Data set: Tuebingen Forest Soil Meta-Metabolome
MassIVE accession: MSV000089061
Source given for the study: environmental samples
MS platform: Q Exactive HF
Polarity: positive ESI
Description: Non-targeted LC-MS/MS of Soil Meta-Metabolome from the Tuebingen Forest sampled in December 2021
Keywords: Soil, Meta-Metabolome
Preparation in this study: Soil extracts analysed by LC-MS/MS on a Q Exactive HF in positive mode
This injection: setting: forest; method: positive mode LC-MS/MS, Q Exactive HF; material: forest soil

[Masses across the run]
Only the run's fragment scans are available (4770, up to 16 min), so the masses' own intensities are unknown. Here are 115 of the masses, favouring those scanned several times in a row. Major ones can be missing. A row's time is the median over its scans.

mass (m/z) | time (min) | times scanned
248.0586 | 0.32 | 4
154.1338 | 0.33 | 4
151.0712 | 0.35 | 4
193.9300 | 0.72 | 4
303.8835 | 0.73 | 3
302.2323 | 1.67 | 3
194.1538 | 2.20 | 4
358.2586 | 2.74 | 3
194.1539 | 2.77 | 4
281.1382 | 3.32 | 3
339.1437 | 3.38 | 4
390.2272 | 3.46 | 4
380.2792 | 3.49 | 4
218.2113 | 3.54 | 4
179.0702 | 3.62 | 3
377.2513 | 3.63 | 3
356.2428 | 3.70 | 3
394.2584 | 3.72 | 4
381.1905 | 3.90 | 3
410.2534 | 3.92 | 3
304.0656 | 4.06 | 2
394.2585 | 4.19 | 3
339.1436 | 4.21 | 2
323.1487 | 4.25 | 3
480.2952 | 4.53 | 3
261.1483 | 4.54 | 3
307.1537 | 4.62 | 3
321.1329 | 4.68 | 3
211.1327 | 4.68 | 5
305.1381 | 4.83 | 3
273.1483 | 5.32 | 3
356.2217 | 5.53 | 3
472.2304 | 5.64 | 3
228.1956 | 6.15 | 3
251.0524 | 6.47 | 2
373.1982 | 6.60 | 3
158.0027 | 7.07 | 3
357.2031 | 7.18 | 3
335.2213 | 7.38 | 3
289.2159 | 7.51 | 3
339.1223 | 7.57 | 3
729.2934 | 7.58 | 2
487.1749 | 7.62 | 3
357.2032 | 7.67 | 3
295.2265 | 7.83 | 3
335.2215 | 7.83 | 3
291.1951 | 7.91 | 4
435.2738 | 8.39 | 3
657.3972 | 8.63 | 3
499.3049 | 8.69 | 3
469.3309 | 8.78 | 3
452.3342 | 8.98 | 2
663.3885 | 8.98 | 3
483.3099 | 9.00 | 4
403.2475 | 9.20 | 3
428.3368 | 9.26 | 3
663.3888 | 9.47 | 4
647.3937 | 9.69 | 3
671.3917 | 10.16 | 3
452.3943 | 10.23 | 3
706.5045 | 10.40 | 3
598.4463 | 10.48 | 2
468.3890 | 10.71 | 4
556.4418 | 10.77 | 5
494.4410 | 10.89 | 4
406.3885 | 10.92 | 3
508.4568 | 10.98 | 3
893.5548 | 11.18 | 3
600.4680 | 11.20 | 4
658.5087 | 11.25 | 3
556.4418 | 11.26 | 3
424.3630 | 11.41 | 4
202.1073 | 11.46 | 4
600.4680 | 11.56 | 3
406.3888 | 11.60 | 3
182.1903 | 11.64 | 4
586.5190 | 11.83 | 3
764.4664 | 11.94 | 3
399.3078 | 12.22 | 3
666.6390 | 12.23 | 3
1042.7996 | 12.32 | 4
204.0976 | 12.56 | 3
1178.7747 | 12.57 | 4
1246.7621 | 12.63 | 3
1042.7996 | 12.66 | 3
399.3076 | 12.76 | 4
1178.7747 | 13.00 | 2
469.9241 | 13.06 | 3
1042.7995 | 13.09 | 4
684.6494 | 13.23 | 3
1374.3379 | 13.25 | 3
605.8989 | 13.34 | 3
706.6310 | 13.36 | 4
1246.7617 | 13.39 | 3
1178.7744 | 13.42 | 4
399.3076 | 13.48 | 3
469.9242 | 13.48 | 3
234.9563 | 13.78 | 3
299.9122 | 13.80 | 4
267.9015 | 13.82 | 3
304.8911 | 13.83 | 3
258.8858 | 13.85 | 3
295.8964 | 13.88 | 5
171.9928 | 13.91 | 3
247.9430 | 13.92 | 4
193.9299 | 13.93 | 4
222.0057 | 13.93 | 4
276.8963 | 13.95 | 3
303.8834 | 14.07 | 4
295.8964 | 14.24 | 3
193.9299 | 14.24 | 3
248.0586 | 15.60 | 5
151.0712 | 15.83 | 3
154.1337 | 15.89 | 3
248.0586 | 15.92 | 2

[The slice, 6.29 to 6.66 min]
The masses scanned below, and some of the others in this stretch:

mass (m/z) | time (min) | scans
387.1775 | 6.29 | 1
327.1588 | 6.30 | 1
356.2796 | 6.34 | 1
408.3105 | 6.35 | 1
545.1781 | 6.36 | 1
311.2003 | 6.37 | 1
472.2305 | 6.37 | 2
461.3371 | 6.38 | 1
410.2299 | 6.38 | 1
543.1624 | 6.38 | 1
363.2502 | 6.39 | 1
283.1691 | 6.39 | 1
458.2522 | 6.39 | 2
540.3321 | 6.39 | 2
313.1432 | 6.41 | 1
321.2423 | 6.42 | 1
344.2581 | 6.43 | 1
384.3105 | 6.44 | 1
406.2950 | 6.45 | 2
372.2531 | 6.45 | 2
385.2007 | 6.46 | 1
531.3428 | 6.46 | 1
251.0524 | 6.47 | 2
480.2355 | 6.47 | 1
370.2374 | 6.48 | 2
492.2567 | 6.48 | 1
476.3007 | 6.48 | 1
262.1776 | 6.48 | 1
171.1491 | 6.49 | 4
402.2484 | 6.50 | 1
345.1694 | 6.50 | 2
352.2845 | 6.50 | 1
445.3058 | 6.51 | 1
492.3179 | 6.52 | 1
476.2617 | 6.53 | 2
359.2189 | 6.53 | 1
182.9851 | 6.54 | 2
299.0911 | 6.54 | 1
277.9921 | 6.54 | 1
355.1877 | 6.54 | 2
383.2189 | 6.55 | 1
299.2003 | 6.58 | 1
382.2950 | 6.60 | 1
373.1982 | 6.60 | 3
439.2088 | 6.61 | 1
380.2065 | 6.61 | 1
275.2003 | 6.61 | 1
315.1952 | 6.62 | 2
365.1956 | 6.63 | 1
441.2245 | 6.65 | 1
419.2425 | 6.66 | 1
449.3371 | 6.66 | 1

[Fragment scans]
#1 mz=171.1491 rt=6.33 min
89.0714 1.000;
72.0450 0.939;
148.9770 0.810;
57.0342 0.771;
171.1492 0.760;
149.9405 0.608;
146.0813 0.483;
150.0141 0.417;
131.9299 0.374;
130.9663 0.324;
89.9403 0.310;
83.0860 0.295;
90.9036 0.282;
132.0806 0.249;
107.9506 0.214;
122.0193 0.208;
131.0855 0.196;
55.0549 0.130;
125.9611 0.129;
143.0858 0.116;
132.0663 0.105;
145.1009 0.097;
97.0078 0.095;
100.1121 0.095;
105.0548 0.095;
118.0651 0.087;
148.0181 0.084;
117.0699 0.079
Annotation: Likely formula C9H18N2O ([M+H]+, ion C9H19N2O+). Some main peaks are unassigned, so the spectrum may be mixed.

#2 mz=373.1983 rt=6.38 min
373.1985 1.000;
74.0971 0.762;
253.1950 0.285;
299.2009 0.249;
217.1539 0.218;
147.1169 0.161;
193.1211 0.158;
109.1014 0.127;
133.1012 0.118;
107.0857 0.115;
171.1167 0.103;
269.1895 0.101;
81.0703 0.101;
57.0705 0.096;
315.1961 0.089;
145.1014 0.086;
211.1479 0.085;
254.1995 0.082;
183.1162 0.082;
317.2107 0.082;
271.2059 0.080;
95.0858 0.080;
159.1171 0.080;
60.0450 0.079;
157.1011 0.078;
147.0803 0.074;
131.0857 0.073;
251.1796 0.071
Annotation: Likely formula C20H30O5 ([M+Na]+, ion C20H30NaO5+).
Peaks: 373.1985: C20H30NaO5+ (precursor); 315.1961: C20H27O3+; 299.2009: C20H27O2+; 271.2059: C19H27O+; 269.1895: C19H25O+; 253.1950: C19H25+; 251.1796: C19H23+; 211.1479: C16H19+; 183.1162: C14H15+; 157.1011: C12H13+; 147.0803: C10H11O+; 109.1014: C8H13+; 107.0857: C8H11+; 95.0858: C7H11+; 81.0703: C6H9+; 57.0705: C4H9+

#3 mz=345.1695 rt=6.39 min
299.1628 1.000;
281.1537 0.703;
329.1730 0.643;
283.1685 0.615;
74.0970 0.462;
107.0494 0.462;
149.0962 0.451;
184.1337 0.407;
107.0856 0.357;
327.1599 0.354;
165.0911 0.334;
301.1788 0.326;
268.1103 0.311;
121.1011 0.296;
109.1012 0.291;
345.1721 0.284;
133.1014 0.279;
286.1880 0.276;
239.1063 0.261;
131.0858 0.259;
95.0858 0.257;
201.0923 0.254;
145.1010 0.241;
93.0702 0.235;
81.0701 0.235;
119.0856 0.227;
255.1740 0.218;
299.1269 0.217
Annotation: Likely formula C20H24O5 ([M+H]+, ion C20H25O5+).
Peaks: 345.1721: C20H25O5+ (precursor); 327.1599: C20H23O4+; 283.1685: C19H23O2+; 281.1537: C19H21O2+; 268.1103: C17H16O3+•; 255.1740: C18H23O+; 239.1063: C16H15O2+; 165.0911: C10H13O2+; 119.0856: C9H11+; 109.1012: C8H13+; 107.0856: C8H11+; 107.0494: C7H7O+; 95.0858: C7H11+; 93.0702: C7H9+; 81.0701: C6H9+

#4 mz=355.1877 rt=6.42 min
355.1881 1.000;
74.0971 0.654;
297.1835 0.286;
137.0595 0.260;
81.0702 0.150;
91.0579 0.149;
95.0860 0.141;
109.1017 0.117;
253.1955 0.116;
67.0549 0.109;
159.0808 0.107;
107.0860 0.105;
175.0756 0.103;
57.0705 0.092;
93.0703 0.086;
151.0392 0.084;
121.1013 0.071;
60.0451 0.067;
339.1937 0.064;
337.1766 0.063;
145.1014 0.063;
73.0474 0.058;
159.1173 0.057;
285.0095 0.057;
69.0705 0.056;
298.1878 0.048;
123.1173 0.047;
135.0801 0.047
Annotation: Likely formula C20H28O4 ([M+Na]+, ion C20H28NaO4+).
Peaks: 355.1881: C20H28NaO4+ (precursor); 337.1766: C20H26NaO3+; 297.1835: C18H26NaO2+; 253.1955: C19H25+; 175.0756: C11H11O2+; 159.0808: C11H11O+; 151.0392: C8H7O3+; 137.0595: C8H9O2+; 135.0801: C9H11O+; 123.1173: C9H15+; 109.1017: C8H13+; 107.0860: C8H11+; 95.0860: C7H11+; 93.0703: C7H9+; 81.0702: C6H9+; 69.0705: C5H9+; 67.0549: C5H7+; 57.0705: C4H9+

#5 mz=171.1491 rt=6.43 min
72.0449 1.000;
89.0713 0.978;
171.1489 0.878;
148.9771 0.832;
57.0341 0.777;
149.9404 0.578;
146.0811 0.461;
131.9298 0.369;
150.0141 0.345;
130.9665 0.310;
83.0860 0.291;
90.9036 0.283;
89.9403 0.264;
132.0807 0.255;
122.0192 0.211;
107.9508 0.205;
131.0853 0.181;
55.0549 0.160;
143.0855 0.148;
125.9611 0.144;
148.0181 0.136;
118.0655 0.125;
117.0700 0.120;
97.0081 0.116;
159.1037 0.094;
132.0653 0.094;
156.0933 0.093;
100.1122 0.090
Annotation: Likely formula C9H18N2O ([M+H]+, ion C9H19N2O+). Some main peaks are unassigned, so the spectrum may be mixed.

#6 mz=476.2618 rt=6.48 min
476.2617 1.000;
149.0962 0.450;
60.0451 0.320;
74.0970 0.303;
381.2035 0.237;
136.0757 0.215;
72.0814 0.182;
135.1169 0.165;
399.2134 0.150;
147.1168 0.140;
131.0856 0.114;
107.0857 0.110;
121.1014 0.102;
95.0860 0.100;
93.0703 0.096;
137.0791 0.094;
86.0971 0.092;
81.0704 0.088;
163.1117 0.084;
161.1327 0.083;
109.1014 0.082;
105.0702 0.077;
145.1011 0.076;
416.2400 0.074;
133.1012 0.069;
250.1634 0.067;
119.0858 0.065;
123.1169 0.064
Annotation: Low-mass fragments fit 163.1117 C11H15O+, 161.1327 C12H17+, 136.0757 C8H10NO+, 123.1169 C9H15+, 119.0858 C9H11+, 109.1014 C8H13+, 107.0857 C8H11+, 105.0702 C8H9+, 95.0860 C7H11+, 93.0703 C7H9+. No formula scored well. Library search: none.

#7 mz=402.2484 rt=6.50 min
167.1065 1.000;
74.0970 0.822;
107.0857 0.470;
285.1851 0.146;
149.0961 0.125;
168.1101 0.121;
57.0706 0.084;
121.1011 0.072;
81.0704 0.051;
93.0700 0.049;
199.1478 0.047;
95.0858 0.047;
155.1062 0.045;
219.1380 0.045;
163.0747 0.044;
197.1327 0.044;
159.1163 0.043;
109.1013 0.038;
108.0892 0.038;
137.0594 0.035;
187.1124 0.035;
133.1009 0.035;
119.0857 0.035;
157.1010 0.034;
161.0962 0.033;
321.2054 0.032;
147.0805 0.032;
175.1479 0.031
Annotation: Best ion formula, uncertain: C20H36NO7+.
Peaks: 285.1851: C19H25O2+; 219.1380: C14H19O2+; 199.1478: C15H19+; 197.1327: C15H17+; 167.1065: C10H15O2+; 163.0747: C10H11O2+; 155.1062: C9H15O2+; 107.0857: C8H11+; 95.0858: C7H11+; 93.0700: C7H9+; 81.0704: C6H9+; 57.0706: C4H9+

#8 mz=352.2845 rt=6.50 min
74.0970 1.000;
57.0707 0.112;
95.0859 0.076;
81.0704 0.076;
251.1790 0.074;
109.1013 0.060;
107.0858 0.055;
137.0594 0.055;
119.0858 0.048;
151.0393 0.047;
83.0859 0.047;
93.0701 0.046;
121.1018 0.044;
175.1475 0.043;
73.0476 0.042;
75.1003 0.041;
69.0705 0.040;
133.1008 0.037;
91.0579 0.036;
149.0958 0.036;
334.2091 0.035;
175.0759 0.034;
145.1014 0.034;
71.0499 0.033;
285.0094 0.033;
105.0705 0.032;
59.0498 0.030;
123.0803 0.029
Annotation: Composition C21H38NO3+; not identified further.
Peaks: 175.1475: C13H19+; 151.0393: C8H7O3+; 137.0594: C8H9O2+; 119.0858: C9H11+; 109.1013: C8H13+; 107.0858: C8H11+; 95.0859: C7H11+; 93.0701: C7H9+; 83.0859: C6H11+; 81.0704: C6H9+; 69.0705: C5H9+; 57.0707: C4H9+

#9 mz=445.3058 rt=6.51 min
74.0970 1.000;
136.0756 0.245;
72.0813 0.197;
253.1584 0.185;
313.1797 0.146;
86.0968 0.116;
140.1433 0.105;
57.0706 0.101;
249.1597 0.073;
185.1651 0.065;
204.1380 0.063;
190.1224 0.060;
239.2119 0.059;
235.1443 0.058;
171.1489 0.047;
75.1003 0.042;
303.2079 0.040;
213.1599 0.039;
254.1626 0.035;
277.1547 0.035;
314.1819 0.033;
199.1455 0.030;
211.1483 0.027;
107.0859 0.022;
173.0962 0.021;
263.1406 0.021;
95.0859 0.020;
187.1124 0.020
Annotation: Low-mass fragments fit 140.1433 C9H18N+, 136.0756 C8H10NO+, 86.0968 C5H12N+. No formula scored well. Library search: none.

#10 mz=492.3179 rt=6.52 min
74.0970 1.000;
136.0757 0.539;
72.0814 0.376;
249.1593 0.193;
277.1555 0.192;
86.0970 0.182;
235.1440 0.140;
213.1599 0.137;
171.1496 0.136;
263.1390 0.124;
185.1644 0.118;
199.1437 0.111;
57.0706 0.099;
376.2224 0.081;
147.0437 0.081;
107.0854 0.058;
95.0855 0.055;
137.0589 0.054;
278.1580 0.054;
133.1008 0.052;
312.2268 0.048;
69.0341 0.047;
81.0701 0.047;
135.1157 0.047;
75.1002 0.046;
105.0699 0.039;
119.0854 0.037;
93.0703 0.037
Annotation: Low-mass fragments fit 171.1496 C9H19N2O+, 136.0757 C8H10NO+, 107.0854 C8H11+, 95.0855 C7H11+. No formula scored well. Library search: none.

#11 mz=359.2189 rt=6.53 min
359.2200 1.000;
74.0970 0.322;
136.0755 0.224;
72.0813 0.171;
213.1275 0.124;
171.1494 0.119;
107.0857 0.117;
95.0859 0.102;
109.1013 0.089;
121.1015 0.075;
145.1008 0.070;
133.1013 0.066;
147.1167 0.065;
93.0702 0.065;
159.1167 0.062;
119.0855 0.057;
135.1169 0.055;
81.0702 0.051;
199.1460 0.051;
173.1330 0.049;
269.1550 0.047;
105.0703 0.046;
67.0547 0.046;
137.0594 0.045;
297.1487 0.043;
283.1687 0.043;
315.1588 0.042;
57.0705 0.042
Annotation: Best ion formula, uncertain: C20H32NaO4+. This scan alone may not settle the call.
Peaks: 359.2200: C20H32NaO4+ (precursor); 137.0594: C8H9O2+; 119.0855: C9H11+; 109.1013: C8H13+; 107.0857: C8H11+; 105.0703: C8H9+; 95.0859: C7H11+; 93.0702: C7H9+; 81.0702: C6H9+; 67.0547: C5H7+; 57.0705: C4H9+

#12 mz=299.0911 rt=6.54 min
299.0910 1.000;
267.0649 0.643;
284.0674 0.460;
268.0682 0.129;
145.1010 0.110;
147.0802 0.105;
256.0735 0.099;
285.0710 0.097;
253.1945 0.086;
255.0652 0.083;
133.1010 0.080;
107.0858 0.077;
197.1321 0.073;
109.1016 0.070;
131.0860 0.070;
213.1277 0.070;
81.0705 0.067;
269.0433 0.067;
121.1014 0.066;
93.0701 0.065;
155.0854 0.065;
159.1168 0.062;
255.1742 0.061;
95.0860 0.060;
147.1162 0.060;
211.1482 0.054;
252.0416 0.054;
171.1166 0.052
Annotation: Likely formula C17H14O5 ([M+H]+, ion C17H15O5+).
Peaks: 299.0910: C17H15O5+ (precursor); 284.0674: C16H12O5+•; 267.0649: C16H11O4+; 256.0735: C15H12O4+•; 255.0652: C15H11O4+; 155.0854: C12H11+; 147.0802: C10H11O+; 93.0701: C7H9+; 81.0705: C6H9+

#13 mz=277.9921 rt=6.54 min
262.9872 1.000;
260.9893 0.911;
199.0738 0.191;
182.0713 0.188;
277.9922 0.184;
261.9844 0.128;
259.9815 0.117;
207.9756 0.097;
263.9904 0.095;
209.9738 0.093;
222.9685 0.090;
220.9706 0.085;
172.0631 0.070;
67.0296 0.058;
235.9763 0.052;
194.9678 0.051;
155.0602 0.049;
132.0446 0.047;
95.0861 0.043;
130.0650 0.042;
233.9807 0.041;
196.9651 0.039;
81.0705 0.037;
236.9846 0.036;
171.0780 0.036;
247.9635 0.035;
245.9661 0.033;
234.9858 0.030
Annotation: Likely formula C11H8BrN3O ([M+H]+, ion C11H9BrN3O+).
Peaks: 277.9922: C11H9BrN3O+ (precursor); 260.9893: C11H8BrN3+•; 259.9815: C11H7BrN3+; 220.9706: C9H6BrN2+; 207.9756: C9H7BrN+; 199.0738: C11H9N3O+•; 182.0713: C11H8N3+; 155.0602: C10H7N2+; 132.0446: C8H6NO+; 130.0650: C9H8N+; 67.0296: C3H3N2+

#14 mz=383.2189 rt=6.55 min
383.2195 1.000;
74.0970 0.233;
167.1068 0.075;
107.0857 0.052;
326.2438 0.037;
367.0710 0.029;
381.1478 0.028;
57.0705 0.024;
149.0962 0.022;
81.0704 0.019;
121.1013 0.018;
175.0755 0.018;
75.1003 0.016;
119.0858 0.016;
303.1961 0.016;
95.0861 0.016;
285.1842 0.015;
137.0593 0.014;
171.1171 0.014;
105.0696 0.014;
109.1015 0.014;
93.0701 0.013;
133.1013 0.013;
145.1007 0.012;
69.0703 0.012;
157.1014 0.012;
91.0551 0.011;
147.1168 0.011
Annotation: Best ion formula, uncertain: C22H32NaO4+. This ion alone may not settle the call.

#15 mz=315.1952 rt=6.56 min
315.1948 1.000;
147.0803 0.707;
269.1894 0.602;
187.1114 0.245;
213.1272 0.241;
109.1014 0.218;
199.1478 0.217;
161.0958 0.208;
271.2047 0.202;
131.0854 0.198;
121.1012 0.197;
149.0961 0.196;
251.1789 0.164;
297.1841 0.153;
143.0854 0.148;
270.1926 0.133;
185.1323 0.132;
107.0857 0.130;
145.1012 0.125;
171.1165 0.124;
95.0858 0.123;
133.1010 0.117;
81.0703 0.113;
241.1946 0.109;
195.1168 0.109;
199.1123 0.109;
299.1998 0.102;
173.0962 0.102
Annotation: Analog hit: 7-hydroxy-1,4a-dimethyl-9-oxo-7-propan-2-yl-2,3,4,4b,5,6,10,10a-octahydrophenanthrene-1-carboxylic acid | CC(C)C1(O)C=C2C(=O)CC3C(C)(C(=O)O)CCCC3(C)C2CC1 | [M+H-H2O]+ | delta -2.0157 | -H2. 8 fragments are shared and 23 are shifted. That gives C20H27O3+. Treat the relationship as a lead only.
Peaks: 315.1948: C20H27O3+ (precursor); 297.1841: C20H25O2+; 269.1894: C19H25O+; 251.1789: C19H23+; 241.1946: C18H25+; 213.1272: C15H17O+; 199.1478: C15H19+; 199.1123: C14H15O+; 195.1168: C15H15+; 187.1114: C13H15O+; 185.1323: C14H17+; 173.0962: C12H13O+; 161.0958: C11H13O+; 147.0803: C10H11O+; 143.0854: C11H11+; 109.1014: C8H13+; 107.0857: C8H11+; 95.0858: C7H11+; 81.0703: C6H9+

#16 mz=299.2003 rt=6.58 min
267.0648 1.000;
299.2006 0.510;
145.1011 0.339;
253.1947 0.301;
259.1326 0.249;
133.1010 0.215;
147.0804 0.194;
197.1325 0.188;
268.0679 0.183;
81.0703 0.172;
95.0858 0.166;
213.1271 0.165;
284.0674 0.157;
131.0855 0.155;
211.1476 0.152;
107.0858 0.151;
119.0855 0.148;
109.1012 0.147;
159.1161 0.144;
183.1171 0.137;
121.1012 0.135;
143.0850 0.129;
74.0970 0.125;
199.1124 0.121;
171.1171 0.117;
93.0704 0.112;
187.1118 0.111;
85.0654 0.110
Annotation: Composition C20H27O2+; not identified further.
Peaks: 299.2006: C20H27O2+ (precursor); 253.1947: C19H25+; 213.1271: C15H17O+; 211.1476: C16H19+; 199.1124: C14H15O+; 197.1325: C15H17+; 187.1118: C13H15O+; 183.1171: C14H15+; 147.0804: C10H11O+; 143.0850: C11H11+; 119.0855: C9H11+; 109.1012: C8H13+; 107.0858: C8H11+; 95.0858: C7H11+; 93.0704: C7H9+; 85.0654: C5H9O+; 81.0703: C6H9+
Ranked candidates for C20H28O3 [M+H-H2O]+: CC(C)(O)c1ccc2c(c1)CCC1C(C)(C(=O)O)CCCC21C: 14%; none of these: 86%

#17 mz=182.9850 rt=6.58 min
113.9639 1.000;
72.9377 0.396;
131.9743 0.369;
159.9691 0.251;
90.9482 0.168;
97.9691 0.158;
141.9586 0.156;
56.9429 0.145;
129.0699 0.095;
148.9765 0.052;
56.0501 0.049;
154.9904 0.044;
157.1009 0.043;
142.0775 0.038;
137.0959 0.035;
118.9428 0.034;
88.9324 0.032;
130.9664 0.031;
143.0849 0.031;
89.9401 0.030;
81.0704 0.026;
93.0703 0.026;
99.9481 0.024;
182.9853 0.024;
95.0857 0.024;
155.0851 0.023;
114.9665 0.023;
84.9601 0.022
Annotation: Likely inorganic or metal-containing ion.

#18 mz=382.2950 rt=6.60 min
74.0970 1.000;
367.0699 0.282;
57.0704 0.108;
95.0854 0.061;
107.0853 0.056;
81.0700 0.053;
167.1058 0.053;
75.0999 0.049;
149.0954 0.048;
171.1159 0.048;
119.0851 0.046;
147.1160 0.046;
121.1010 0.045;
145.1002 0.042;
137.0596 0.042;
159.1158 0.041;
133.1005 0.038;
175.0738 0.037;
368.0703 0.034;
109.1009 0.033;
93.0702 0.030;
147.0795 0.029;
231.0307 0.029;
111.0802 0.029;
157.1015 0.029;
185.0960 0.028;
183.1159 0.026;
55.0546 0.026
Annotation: Composition C22H40NO4+; not identified further.
Peaks: 167.1058: C10H15O2+; 137.0596: C8H9O2+; 119.0851: C9H11+; 107.0853: C8H11+; 95.0854: C7H11+; 81.0700: C6H9+; 57.0704: C4H9+

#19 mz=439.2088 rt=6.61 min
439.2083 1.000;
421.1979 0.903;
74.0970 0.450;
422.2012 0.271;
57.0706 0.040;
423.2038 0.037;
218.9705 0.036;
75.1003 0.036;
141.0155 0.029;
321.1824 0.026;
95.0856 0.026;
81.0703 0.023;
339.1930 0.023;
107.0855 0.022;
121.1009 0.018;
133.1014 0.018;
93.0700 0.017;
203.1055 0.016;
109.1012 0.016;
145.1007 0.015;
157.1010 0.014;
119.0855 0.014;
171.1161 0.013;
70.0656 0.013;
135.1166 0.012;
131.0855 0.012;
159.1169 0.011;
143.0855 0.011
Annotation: Likely formula C24H32O6 ([M+Na]+, ion C24H32NaO6+). Class: Prenol lipids.
Peaks: 439.2083: C24H32NaO6+ (precursor); 421.1979: C24H30NaO5+; 57.0706: C4H9+

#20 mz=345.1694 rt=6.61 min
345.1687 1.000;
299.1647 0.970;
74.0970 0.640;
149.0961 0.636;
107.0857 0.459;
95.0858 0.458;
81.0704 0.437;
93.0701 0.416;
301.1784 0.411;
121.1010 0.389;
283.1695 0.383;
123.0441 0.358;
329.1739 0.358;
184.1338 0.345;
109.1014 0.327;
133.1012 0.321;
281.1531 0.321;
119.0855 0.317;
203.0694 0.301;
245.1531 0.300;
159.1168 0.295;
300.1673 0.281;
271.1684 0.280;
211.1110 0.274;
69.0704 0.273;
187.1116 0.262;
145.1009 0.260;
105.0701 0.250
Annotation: Likely formula C20H24O5 ([M+H]+, ion C20H25O5+).
Peaks: 345.1687: C20H25O5+ (precursor); 299.1647: C19H23O3+; 283.1695: C19H23O2+; 281.1531: C19H21O2+; 271.1684: C18H23O2+; 245.1531: C16H21O2+; 211.1110: C15H15O+; 187.1116: C13H15O+; 123.0441: C7H7O2+; 119.0855: C9H11+; 109.1014: C8H13+; 107.0857: C8H11+; 105.0701: C8H9+; 95.0858: C7H11+; 93.0701: C7H9+; 81.0704: C6H9+; 69.0704: C5H9+
Ranked candidates for C20H24O5 [M+H]+: CC1CCC2(C)C3(C)CCC2(OC3=O)C12CC(c1ccoc1)OC2=O: 32%; none of these: 68%

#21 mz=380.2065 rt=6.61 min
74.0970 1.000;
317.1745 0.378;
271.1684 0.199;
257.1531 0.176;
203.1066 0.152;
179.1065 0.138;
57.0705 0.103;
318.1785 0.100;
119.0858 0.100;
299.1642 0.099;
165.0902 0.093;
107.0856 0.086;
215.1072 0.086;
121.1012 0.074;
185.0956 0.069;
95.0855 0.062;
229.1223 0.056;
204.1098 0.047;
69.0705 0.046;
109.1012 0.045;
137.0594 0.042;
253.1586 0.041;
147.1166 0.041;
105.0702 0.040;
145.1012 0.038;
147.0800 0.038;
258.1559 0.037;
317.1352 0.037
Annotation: Composition C20H30NO6+; not identified further.
Peaks: 317.1745: C19H25O4+; 299.1642: C19H23O3+; 271.1684: C18H23O2+; 257.1531: C17H21O2+; 253.1586: C18H21O+; 229.1223: C15H17O2+; 215.1072: C14H15O2+; 203.1066: C13H15O2+; 185.0956: C13H13O+; 179.1065: C11H15O2+; 165.0902: C10H13O2+; 137.0594: C8H9O2+; 119.0858: C9H11+; 109.1012: C8H13+; 107.0856: C8H11+; 95.0855: C7H11+; 69.0705: C5H9+; 57.0705: C4H9+

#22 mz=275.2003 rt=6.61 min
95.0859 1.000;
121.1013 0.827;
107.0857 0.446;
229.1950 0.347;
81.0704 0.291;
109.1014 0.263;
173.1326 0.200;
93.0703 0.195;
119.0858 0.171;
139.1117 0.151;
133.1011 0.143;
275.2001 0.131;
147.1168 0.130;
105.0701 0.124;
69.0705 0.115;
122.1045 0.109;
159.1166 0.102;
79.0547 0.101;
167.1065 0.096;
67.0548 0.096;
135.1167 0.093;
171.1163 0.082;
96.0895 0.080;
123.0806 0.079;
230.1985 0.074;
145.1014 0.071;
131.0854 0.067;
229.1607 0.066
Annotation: Composition C18H27O2+; not identified further.
Peaks: 275.2001: C18H27O2+ (precursor); 229.1950: C17H25+; 167.1065: C10H15O2+; 139.1117: C9H15O+; 123.0806: C8H11O+; 119.0858: C9H11+; 109.1014: C8H13+; 107.0857: C8H11+; 105.0701: C8H9+; 95.0859: C7H11+; 93.0703: C7H9+; 81.0704: C6H9+; 79.0547: C6H7+; 69.0705: C5H9+; 67.0548: C5H7+

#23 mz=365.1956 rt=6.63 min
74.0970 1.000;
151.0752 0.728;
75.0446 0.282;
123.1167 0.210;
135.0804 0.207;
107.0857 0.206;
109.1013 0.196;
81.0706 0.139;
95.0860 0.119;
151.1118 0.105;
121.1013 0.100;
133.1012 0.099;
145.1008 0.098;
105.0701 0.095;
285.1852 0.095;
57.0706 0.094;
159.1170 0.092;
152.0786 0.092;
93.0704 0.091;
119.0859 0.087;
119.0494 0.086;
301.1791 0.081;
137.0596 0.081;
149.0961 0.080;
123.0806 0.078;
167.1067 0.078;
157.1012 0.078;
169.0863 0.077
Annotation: Likely formula C20H28O6 ([M+H]+, ion C20H29O6+).
Peaks: 301.1791: C19H25O3+; 285.1852: C19H25O2+; 169.0863: C9H13O3+; 167.1067: C10H15O2+; 157.1012: C12H13+; 151.1118: C10H15O+; 151.0752: C9H11O2+; 137.0596: C8H9O2+; 135.0804: C9H11O+; 123.1167: C9H15+; 123.0806: C8H11O+; 119.0859: C9H11+; 119.0494: C8H7O+; 109.1013: C8H13+; 107.0857: C8H11+; 105.0701: C8H9+; 95.0860: C7H11+; 93.0704: C7H9+; 81.0706: C6H9+; 75.0446: C3H7O2+; 57.0706: C4H9+

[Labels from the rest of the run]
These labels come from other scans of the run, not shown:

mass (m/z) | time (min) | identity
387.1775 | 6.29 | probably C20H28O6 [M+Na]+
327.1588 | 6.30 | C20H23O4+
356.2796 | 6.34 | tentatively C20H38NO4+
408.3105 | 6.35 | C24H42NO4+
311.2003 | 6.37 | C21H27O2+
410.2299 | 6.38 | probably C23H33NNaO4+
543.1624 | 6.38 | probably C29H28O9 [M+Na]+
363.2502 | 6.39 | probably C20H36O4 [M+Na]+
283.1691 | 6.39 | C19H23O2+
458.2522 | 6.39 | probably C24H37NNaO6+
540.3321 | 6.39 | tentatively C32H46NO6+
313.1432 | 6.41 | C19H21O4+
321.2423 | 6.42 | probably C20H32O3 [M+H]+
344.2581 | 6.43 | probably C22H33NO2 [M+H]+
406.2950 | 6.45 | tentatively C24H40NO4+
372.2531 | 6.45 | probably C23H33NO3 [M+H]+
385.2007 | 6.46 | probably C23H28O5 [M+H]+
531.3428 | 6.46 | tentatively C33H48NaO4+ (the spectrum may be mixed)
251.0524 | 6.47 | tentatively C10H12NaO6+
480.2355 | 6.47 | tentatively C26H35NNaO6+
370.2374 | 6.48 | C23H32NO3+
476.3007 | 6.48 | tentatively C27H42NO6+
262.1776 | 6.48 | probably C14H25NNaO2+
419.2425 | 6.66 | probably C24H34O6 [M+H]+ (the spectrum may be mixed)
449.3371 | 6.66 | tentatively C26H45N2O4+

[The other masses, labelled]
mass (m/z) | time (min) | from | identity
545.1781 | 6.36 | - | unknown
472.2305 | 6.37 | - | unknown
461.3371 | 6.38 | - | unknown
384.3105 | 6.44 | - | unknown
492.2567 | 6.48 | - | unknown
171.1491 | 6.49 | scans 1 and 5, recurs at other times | probably C9H18N2O [M+H]+ (the spectrum may be mixed) (perhaps background, or a peak's tail)
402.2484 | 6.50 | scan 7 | tentatively C20H36NO7+
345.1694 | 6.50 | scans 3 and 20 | probably C20H24O5 [M+H]+
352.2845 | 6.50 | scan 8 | C21H38NO3+
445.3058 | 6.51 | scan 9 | unknown
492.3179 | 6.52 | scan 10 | unknown
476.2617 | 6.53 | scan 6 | unknown
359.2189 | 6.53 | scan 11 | tentatively C20H32NaO4+
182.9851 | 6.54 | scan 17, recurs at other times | probably an inorganic or metal-containing ion (perhaps background, or a peak's tail)
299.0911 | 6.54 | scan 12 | probably C17H14O5 [M+H]+
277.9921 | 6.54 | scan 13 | probably C11H8BrN3O [M+H]+
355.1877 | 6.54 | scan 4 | probably C20H28O4 [M+Na]+
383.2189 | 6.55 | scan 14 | tentatively C22H32NaO4+
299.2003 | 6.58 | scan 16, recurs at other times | C20H27O2+ (perhaps background, or a peak's tail)
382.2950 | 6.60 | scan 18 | C22H40NO4+
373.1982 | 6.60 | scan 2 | probably C20H30O5 [M+Na]+
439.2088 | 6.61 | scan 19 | probably C24H32O6 [M+Na]+
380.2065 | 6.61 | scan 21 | C20H30NO6+
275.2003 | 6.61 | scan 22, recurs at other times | C18H27O2+ (perhaps background, or a peak's tail)
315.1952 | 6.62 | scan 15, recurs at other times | C20H27O3+ (perhaps background, or a peak's tail)
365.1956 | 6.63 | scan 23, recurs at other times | probably C20H28O6 [M+H]+ (perhaps background, or a peak's tail)
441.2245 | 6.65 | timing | probably [M+Na]+ of the molecule that gives 419.2425 (C24H34O6)

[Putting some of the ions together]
- At 6.66 min, 2 masses probably come from one molecule, C24H34O6: 419.2425 [M+H]+ and 441.2245 [M+Na]+.